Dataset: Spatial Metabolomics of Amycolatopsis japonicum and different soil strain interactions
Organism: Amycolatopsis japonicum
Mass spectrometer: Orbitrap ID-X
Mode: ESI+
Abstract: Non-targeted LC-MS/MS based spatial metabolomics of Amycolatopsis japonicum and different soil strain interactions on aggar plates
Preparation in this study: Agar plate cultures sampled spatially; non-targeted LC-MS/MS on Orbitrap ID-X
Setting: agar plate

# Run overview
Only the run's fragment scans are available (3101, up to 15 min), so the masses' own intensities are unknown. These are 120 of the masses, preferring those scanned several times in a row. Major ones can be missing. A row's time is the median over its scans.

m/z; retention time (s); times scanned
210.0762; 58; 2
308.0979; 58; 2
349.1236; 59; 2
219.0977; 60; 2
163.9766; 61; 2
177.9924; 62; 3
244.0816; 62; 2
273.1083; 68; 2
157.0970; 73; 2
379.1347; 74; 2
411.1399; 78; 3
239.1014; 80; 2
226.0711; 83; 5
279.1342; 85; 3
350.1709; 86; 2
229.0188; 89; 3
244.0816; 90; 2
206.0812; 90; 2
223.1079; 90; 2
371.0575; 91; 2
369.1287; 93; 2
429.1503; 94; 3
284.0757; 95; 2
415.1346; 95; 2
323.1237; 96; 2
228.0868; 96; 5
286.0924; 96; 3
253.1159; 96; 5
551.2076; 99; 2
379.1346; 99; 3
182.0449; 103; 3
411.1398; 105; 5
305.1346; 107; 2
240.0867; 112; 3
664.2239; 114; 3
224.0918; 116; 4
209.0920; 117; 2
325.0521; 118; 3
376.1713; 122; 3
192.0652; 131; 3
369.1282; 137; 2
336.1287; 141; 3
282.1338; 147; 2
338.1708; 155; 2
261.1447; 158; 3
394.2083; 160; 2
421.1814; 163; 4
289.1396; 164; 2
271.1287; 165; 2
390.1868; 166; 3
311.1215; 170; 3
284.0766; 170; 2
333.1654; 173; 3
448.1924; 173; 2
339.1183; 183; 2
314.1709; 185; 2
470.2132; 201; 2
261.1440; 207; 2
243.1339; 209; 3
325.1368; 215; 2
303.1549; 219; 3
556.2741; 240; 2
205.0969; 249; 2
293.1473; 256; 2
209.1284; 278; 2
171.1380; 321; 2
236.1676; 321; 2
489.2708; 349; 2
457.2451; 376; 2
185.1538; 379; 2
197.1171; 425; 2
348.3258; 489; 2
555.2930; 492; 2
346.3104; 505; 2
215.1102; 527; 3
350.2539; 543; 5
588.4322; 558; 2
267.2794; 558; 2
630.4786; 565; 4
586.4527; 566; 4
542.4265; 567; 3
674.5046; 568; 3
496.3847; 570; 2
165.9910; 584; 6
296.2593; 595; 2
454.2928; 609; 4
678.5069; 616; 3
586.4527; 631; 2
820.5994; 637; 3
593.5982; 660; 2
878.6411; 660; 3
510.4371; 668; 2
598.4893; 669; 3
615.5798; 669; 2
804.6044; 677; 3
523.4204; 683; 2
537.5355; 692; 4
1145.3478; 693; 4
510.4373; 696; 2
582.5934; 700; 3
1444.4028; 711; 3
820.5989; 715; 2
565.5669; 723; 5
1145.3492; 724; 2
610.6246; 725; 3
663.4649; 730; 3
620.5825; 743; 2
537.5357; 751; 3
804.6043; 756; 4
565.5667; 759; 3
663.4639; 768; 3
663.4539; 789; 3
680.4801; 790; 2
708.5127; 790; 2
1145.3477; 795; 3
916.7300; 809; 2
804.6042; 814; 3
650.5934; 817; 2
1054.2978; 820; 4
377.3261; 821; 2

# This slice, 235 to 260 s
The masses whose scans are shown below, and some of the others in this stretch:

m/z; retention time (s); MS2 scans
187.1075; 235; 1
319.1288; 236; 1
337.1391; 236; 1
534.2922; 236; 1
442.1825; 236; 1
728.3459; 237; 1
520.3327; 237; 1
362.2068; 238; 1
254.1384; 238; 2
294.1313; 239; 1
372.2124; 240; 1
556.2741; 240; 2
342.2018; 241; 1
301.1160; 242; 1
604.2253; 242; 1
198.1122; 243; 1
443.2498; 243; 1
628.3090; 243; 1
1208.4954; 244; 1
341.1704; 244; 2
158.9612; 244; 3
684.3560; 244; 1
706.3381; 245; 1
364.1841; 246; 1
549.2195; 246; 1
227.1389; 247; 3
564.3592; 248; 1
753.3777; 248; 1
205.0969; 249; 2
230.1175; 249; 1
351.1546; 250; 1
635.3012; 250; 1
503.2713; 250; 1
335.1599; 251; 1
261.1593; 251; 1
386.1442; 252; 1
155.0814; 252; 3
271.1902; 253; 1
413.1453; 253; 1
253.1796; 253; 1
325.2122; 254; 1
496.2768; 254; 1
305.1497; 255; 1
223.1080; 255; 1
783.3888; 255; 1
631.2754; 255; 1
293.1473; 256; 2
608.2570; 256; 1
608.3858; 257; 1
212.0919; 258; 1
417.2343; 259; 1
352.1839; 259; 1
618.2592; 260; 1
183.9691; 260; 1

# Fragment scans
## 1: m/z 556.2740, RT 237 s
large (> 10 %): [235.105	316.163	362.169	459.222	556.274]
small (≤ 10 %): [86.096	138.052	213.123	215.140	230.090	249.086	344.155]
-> Ion C26H39N5NaO7+, likely [M+Na]+ of C26H39N5O7; structure open. (p = 0.99). Class: Polypeptides.
Possible structures for C26H39N5O7 [M+Na]+ (probability): CCC(C)C(NC(=O)C1CCCN1C(=O)C1CCC(=O)N1)C(=O)N1CCCC1C(=O)N1CCCC1C(=O)O (in silico) 9%; CC(C)CC(NC(=O)C1CCCN1C(=O)C1CCC(=O)N1)C(=O)N1CCCC1C(=O)N1CCCC1C(=O)O (in silico) 4%; other 87%
Annotated peaks: 556.274 C26H39N5NaO7+ precursor; 362.169 C16H25N3NaO5+; 344.155 C13H22N5O6+; 316.163 C15H23N3NaO3+; 249.086 C12H13N2O4+; 235.105 C10H16N2NaO3+; 230.090 C10H13N3NaO2+; 215.140 C13H20NaO+; 213.123 C10H17N2O3+; 138.052 C5H9NNaO2+; 86.096 C5H12N+

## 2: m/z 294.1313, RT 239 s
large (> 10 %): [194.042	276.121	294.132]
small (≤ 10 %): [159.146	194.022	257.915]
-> Ion C13H21NNaO5+, likely [M+Na]+ of C13H21NO5; structure open. (p = 0.71).
Annotated peaks: 294.132 C13H21NNaO5+ precursor; 276.121 C13H19NNaO4+ loss of H2O; 194.042 C7H9NNaO4+

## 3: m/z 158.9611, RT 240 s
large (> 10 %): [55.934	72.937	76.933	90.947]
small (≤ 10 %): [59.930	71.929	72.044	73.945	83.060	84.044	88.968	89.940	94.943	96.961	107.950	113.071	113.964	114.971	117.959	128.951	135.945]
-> Likely inorganic or metal-containing ion. (p = 0.80)

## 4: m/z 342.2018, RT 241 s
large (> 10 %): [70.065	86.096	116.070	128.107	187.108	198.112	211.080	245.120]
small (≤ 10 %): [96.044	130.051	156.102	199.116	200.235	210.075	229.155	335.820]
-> Ion C16H28N3O5+, likely [M+H]+ of C16H27N3O5; structure open. (p = 0.92).
Annotated peaks: 229.155 C11H21N2O3+; 210.075 C10H12NO4+; 198.112 C10H16NO3+; 187.108 C8H15N2O3+; 156.102 C8H14NO2+; 128.107 C7H14NO+; 116.070 C5H10NO2+; 96.044 C5H6NO+; 86.096 C5H12N+; 70.065 C4H8N+

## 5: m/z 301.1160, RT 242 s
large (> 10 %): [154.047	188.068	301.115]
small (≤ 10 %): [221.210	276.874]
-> Composition C14H18N2NaO4+; not identified further. (p = 0.91). Class: Carboxylic acids and derivatives.
Possible structures for C14H18N2O4 [M+Na]+ (probability): NC(Cc1ccccc1)C(=O)N1CC(O)CC1C(=O)O 15%; other 85%
Annotated peaks: 301.115 C14H18N2NaO4+ precursor; 188.068 C9H11NNaO2+; 154.047 C5H9NNaO3+

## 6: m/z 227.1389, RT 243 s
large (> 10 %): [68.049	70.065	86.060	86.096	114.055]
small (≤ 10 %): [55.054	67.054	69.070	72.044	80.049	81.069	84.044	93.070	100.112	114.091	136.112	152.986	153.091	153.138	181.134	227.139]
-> Formula C11H18N2O3, ion [M+H]+. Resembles cyclo(L-Leu-L-4-Hyp) (CC(C)CC1NC(=O)C2CC(O)CN2C1=O) but not peak for peak; possibly an isomer. (Organic acids and derivatives / Carboxylic acids and derivatives).
Annotated peaks: 227.139 C11H19N2O3+ precursor; 181.134 C10H17N2O+ loss of CH2O2; 153.138 C9H17N2+ loss of C2H2O3; 136.112 C9H14N+ loss of C2H5NO3; 114.091 C6H12NO+; 114.055 C5H8NO2+; 93.070 C7H9+; 86.096 C5H12N+; 86.060 C4H8NO+; 81.069 C6H9+; 80.049 C5H6N+; 72.044 C3H6NO+; 70.065 C4H8N+; 69.070 C5H9+; 68.049 C4H6N+; 67.054 C5H7+

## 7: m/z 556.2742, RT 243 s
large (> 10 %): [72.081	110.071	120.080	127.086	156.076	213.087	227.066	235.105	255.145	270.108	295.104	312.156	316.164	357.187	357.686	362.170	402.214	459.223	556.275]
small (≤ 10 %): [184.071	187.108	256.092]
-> Ion C26H39N5NaO7+, likely [M+Na]+ of C26H39N5O7; structure open. (p = 0.90). Class: Polypeptides. A better scan would help confirm this.
Possible structures for C26H39N5O7 [M+Na]+ (probability): CCC(C)C(NC(=O)C1CCCN1C(=O)C1CCC(=O)N1)C(=O)N1CCCC1C(=O)N1CCCC1C(=O)O (in silico) 7%; CC(C)CC(NC(=O)C1CCCN1C(=O)C1CCC(=O)N1)C(=O)N1CCCC1C(=O)N1CCCC1C(=O)O (in silico) 3%; other 90%
Annotated peaks: 556.275 C26H39N5NaO7+ precursor; 459.223 C23H31N4O6+ loss of C3H8NNaO; 362.170 C18H24N3O5+; 316.164 C17H22N3O3+; 295.104 C15H16N2NaO3+; 270.108 C11H16N3O5+; 256.092 C10H14N3O5+; 255.145 C11H19N4O3+; 235.105 C10H16N2NaO3+; 227.066 C9H11N2O5+; 213.087 C9H13N2O4+; 184.071 C7H10N3O3+; 156.076 C6H10N3O2+; 127.086 C6H11N2O+; 120.080 C8H10N+; 110.071 C5H8N3+; 72.081 C4H10N+

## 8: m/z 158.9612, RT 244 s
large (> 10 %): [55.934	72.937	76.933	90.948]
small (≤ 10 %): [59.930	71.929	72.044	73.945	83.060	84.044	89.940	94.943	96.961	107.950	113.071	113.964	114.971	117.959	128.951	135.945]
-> Likely inorganic or metal-containing ion. (p = 0.80)

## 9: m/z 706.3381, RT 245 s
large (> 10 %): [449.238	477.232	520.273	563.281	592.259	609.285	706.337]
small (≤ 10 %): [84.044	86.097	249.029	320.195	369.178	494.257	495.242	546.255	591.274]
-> Low-mass fragments fit 86.097 C5H12N+, 84.044 C4H6NO+.

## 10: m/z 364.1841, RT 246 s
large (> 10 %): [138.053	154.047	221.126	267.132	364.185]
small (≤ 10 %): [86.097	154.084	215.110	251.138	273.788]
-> Comes out with scan 4, and the two masses fit one molecule, C16H27N3O5, as [M+H]+ there and [M+Na]+ here. So this ion is probably C16H27N3NaO5+.
Annotated peaks: 364.185 C16H27N3NaO5+ precursor; 267.132 C11H20N2NaO4+ loss of C5H7NO; 251.138 C13H19N2O3+; 221.126 C10H18N2NaO2+; 154.084 C6H13NNaO2+; 154.047 C5H9NNaO3+; 138.053 C5H9NNaO2+

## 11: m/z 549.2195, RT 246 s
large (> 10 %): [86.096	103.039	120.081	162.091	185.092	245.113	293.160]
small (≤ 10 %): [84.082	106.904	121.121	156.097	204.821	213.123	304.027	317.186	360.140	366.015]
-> Ion formula probably C25H33N4O10+. (p = 0.81).
Possible structures for C25H32N4O10 [M+H]+ (probability): CC(=O)NC(Cc1ccccc1)C(=O)NC(CC(=O)O)C(=O)NC(CCC(=O)O)C(=O)N1CCCC1C(=O)O (in silico) 10%; other 90%
Annotated peaks: 360.140 C14H22N3O8+; 317.186 C18H25N2O3+; 245.113 C10H17N2O5+; 213.123 C10H17N2O3+; 185.092 C8H13N2O3+; 162.091 C10H12NO+; 120.081 C8H10N+; 103.039 C4H7O3+; 86.096 C5H12N+

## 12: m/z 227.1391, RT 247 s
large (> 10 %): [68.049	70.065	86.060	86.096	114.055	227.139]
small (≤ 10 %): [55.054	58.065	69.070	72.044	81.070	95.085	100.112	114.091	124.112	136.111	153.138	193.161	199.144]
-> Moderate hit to cyclo(L-Leu-L-4-Hyp), N1C(=O)C2CC(O)CN2C(=O)C1CC(C)C; C11H18N2O3 as [M+H]+. The formula is firmer than the structure. Compound class: Organic acids and derivatives / Carboxylic acids and derivatives.
Annotated peaks: 227.139 C11H19N2O3+ precursor; 199.144 C10H19N2O2+ loss of CO; 153.138 C9H17N2+ loss of C2H2O3; 136.111 C9H14N+ loss of C2H5NO3; 124.112 C8H14N+; 114.091 C6H12NO+; 114.055 C5H8NO2+; 86.096 C5H12N+; 86.060 C4H8NO+; 81.070 C6H9+; 72.044 C3H6NO+; 70.065 C4H8N+; 69.070 C5H9+; 68.049 C4H6N+; 58.065 C3H8N+

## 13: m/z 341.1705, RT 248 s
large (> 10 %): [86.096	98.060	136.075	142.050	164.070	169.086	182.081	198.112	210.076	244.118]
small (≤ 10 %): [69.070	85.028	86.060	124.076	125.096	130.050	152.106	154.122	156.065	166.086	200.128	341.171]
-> Ion C16H25N2O6+, likely [M+H]+ of C16H24N2O6; structure open. (p = 0.86). Class: Carboxylic acids and derivatives.
Annotated peaks: 341.171 C16H25N2O6+ precursor; 244.118 C11H18NO5+ loss of C5H7NO; 210.076 C10H12NO4+; 200.128 C10H18NO3+; 198.112 C10H16NO3+; 182.081 C9H12NO3+; 169.086 C9H13O3+; 166.086 C9H12NO2+; 164.070 C9H10NO2+; 154.122 C9H16NO+; 152.106 C9H14NO+; 142.050 C6H8NO3+; 136.075 C8H10NO+; 130.050 C5H8NO3+; 125.096 C8H13O+; 124.076 C7H10NO+; 98.060 C5H8NO+; 86.096 C5H12N+; 86.060 C4H8NO+; 85.028 C4H5O2+; 69.070 C5H9+

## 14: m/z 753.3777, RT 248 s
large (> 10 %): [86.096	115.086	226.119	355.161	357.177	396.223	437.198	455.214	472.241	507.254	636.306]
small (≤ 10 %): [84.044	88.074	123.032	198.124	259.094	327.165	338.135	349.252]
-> Ion C33H53N8O12+, likely [M+H]+ of C33H52N8O12; structure open. (p = 0.86).
Annotated peaks: 636.306 C24H44N8O12+•; 437.198 C15H29N6O9+; 349.252 C25H33O+; 259.094 C11H11N6O2+; 226.119 C10H16N3O3+; 198.124 C9H16N3O2+; 115.086 C5H11N2O+; 86.096 C5H12N+

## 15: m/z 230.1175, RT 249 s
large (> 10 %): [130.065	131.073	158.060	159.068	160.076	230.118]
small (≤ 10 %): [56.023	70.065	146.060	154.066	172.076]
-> Composition C14H16NO2+; not identified further. (p = 1.00).
Annotated peaks: 230.118 C14H16NO2+ precursor; 172.076 C11H10NO+ loss of C3H6O; 160.076 C10H10NO+ loss of C4H6O; 159.068 C10H9NO+•; 158.060 C10H8NO+ loss of C4H8O; 154.066 C11H8N+ loss of C3H8O2; 146.060 C9H8NO+ loss of C5H8O; 131.073 C9H9N+•; 130.065 C9H8N+; 70.065 C4H8N+

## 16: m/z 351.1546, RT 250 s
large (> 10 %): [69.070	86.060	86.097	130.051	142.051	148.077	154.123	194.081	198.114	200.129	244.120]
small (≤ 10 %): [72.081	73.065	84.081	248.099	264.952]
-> Low-mass fragments fit 86.097 C5H12N+, 86.060 C4H8NO+, 84.081 C5H10N+, 73.065 C4H9O+, 72.081 C4H10N+, 69.070 C5H9+.

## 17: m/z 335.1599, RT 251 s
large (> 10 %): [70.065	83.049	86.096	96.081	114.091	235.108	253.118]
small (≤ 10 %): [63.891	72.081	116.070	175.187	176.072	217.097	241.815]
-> Ion formula probably C17H23N2O5+. (p = 0.63).
Annotated peaks: 253.118 C12H17N2O4+ loss of C5H6O; 235.108 C12H15N2O3+; 217.097 C12H13N2O2+; 116.070 C5H10NO2+; 114.091 C6H12NO+; 96.081 C6H10N+; 86.096 C5H12N+; 83.049 C5H7O+; 72.081 C4H10N+; 70.065 C4H8N+

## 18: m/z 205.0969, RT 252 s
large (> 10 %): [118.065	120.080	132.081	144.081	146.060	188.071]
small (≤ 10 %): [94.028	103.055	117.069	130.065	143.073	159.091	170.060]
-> Composition C11H13N2O2+; not identified further. (p = 1.00). Class: Indoles and derivatives.
Annotated peaks: 188.071 C11H10NO2+ loss of NH3; 170.060 C11H8NO+ loss of H2O + NH3; 159.091 C10H11N2+ loss of CH2O2; 146.060 C9H8NO+ loss of C2H5NO; 144.081 C10H10N+ loss of CH3NO2; 132.081 C9H10N+ loss of C2H3NO2; 130.065 C9H8N+ loss of C2H5NO2; 120.080 C8H10N+ loss of C3H3NO2; 118.065 C8H8N+ loss of C3H5NO2

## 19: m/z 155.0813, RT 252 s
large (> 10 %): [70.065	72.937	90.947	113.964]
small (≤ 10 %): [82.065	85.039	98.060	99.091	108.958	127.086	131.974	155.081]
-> Ion formula probably C7H11N2O2+. Much of the strong signal is not assigned to this ion.

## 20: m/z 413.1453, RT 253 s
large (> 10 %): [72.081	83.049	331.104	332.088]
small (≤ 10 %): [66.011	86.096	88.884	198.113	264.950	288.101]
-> Formula candidates: C20H21N4O6+, score 0.66. The first would be C20H20N4O6 as [M+H]+. Assuming C20H21N4O6+: assigned ions: 332.088 C15H14N3O6+, 288.101 C19H14NO2+, 86.096 C5H12N+, 83.049 C5H7O+, 72.081 C4H10N+.

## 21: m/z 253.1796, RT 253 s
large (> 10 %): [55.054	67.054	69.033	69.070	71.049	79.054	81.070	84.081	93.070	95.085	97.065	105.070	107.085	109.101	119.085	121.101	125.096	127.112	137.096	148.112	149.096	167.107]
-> Low-mass fragments fit 167.107 C10H15O2+, 149.096 C10H13O+, 137.096 C9H13O+, 127.112 C8H15O+, 125.096 C8H13O+, 121.101 C9H13+, 119.085 C9H11+, 109.101 C8H13+, 107.085 C8H11+, 105.070 C8H9+, 97.065 C6H9O+, 95.085 C7H11+, 93.070 C7H9+, 81.070 C6H9+, 79.054 C6H7+, 71.049 C4H7O+, 69.070 C5H9+, 69.033 C4H5O+, 67.054 C5H7+, 55.054 C4H7+.

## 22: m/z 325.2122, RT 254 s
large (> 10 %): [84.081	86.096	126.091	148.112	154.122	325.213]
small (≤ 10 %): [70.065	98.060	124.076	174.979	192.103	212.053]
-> Ion formula probably C17H29N2O4+. (p = 0.83).
Annotated peaks: 325.213 C17H29N2O4+ precursor; 154.122 C9H16NO+; 148.112 C10H14N+; 126.091 C7H12NO+; 124.076 C7H10NO+; 98.060 C5H8NO+; 86.096 C5H12N+; 84.081 C5H10N+; 70.065 C4H8N+

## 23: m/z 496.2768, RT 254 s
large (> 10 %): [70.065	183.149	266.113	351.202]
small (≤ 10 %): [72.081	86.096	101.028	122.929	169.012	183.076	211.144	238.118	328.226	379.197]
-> Ion C23H38N5O7+, likely [M+H]+ of C23H37N5O7; structure open. (p = 0.94). Class: Polypeptides.
Possible structures for C23H37N5O7 [M+H]+ (probability): CCC(C)C(NC(=O)C1CCCN1C(=O)CNC(=O)C1CCC(=O)N1)C(=O)NC(C(=O)O)C(C)C (in silico) 8%; CC(C)CC(NC(=O)C1CCCN1C(=O)CNC(=O)C1CCC(=O)N1)C(=O)NC(C(=O)O)C(C)C (in silico) 6%; other 86%
Annotated peaks: 379.197 C18H27N4O5+; 351.202 C17H27N4O4+; 266.113 C12H16N3O4+; 183.149 C10H19N2O+; 183.076 C8H11N2O3+; 70.065 C4H8N+

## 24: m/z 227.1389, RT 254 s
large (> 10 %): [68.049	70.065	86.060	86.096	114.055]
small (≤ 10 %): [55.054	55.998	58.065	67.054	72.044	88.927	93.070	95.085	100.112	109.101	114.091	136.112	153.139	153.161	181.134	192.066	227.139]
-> Formula C11H18N2O3, ion [M+H]+. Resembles cyclo(L-Leu-L-4-Hyp) (CC(C)CC1NC(=O)C2CC(O)CN2C1=O) but not peak for peak; possibly an isomer. (Organic acids and derivatives > Carboxylic acids and derivatives).
Annotated peaks: 227.139 C11H19N2O3+ precursor; 181.134 C10H17N2O+ loss of CH2O2; 153.139 C9H17N2+ loss of C2H2O3; 136.112 C9H14N+ loss of C2H5NO3; 114.091 C6H12NO+; 114.055 C5H8NO2+; 93.070 C7H9+; 86.096 C5H12N+; 86.060 C4H8NO+; 72.044 C3H6NO+; 70.065 C4H8N+; 68.049 C4H6N+; 67.054 C5H7+; 58.065 C3H8N+

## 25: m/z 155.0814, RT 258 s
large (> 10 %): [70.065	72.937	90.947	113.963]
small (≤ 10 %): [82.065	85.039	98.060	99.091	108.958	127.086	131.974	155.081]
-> Ion formula probably C7H11N2O2+. Much of the strong signal is not assigned to this ion.

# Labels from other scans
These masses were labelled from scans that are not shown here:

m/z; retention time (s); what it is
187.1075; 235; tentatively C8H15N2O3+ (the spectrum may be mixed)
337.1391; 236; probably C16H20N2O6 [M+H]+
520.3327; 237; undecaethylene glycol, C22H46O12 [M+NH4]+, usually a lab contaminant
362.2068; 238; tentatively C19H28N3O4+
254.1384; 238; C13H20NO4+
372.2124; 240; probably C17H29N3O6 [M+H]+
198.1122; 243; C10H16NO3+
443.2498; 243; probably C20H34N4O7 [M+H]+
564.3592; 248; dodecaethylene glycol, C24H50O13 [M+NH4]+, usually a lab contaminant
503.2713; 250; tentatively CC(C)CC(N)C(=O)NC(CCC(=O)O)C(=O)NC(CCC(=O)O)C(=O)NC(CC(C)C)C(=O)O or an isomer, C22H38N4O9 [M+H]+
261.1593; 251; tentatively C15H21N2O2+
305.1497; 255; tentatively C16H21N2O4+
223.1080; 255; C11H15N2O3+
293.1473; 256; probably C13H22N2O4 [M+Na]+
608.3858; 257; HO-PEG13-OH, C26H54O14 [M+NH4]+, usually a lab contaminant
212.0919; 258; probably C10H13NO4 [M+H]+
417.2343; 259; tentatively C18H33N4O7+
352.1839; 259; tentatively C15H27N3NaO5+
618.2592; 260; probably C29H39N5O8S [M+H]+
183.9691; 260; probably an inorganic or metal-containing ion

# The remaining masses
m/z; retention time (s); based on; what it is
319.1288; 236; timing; probably [M+H-H2O]+ of the molecule that gives 337.1391 (C16H20N2O6)
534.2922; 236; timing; probably [M+H]+ of the molecule that gives 556.2741 (C26H39N5O7)
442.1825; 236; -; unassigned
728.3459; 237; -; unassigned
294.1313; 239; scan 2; probably C13H21NO5 [M+Na]+
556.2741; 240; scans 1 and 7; probably C26H39N5O7 [M+Na]+
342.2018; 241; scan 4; probably C16H27N3O5 [M+H]+
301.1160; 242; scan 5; C14H18N2NaO4+
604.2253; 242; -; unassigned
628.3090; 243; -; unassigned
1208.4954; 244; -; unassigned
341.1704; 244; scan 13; probably C16H24N2O6 [M+H]+
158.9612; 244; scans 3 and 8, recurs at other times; probably an inorganic or metal-containing ion (perhaps background, or a peak's tail)
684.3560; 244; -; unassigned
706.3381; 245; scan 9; unassigned
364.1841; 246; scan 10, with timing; probably [M+Na]+ of the molecule that gives 342.2018 (C16H27N3O5)
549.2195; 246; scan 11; tentatively C25H33N4O10+
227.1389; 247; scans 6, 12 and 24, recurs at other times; tentatively cyclo(L-Leu-L-4-Hyp) or an isomer, C11H18N2O3 [M+H]+ (perhaps background, or a peak's tail)
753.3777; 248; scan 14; probably C33H52N8O12 [M+H]+
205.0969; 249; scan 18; C11H13N2O2+
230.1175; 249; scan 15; C14H16NO2+
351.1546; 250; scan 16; unassigned
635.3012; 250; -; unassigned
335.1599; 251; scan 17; tentatively C17H23N2O5+
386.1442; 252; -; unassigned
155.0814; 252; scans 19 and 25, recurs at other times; tentatively C7H11N2O2+ (the spectrum may be mixed) (perhaps background, or a peak's tail)
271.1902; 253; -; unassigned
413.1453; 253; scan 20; unassigned
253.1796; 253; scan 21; unassigned
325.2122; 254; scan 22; tentatively C17H29N2O4+
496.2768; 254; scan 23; probably C23H37N5O7 [M+H]+
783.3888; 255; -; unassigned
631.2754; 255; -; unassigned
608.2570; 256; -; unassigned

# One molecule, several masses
- At 236 s, 2 masses probably come from one molecule, C16H20N2O6: 337.1391 [M+H]+ and 319.1288 [M+H-H2O]+.
- At 240 s, 2 masses probably come from one molecule, C26H39N5O7: 556.2741 [M+Na]+ and 534.2922 [M+H]+.
- At 241 s, 2 masses probably come from one molecule, C16H27N3O5: 342.2018 [M+H]+ and 364.1841 [M+Na]+.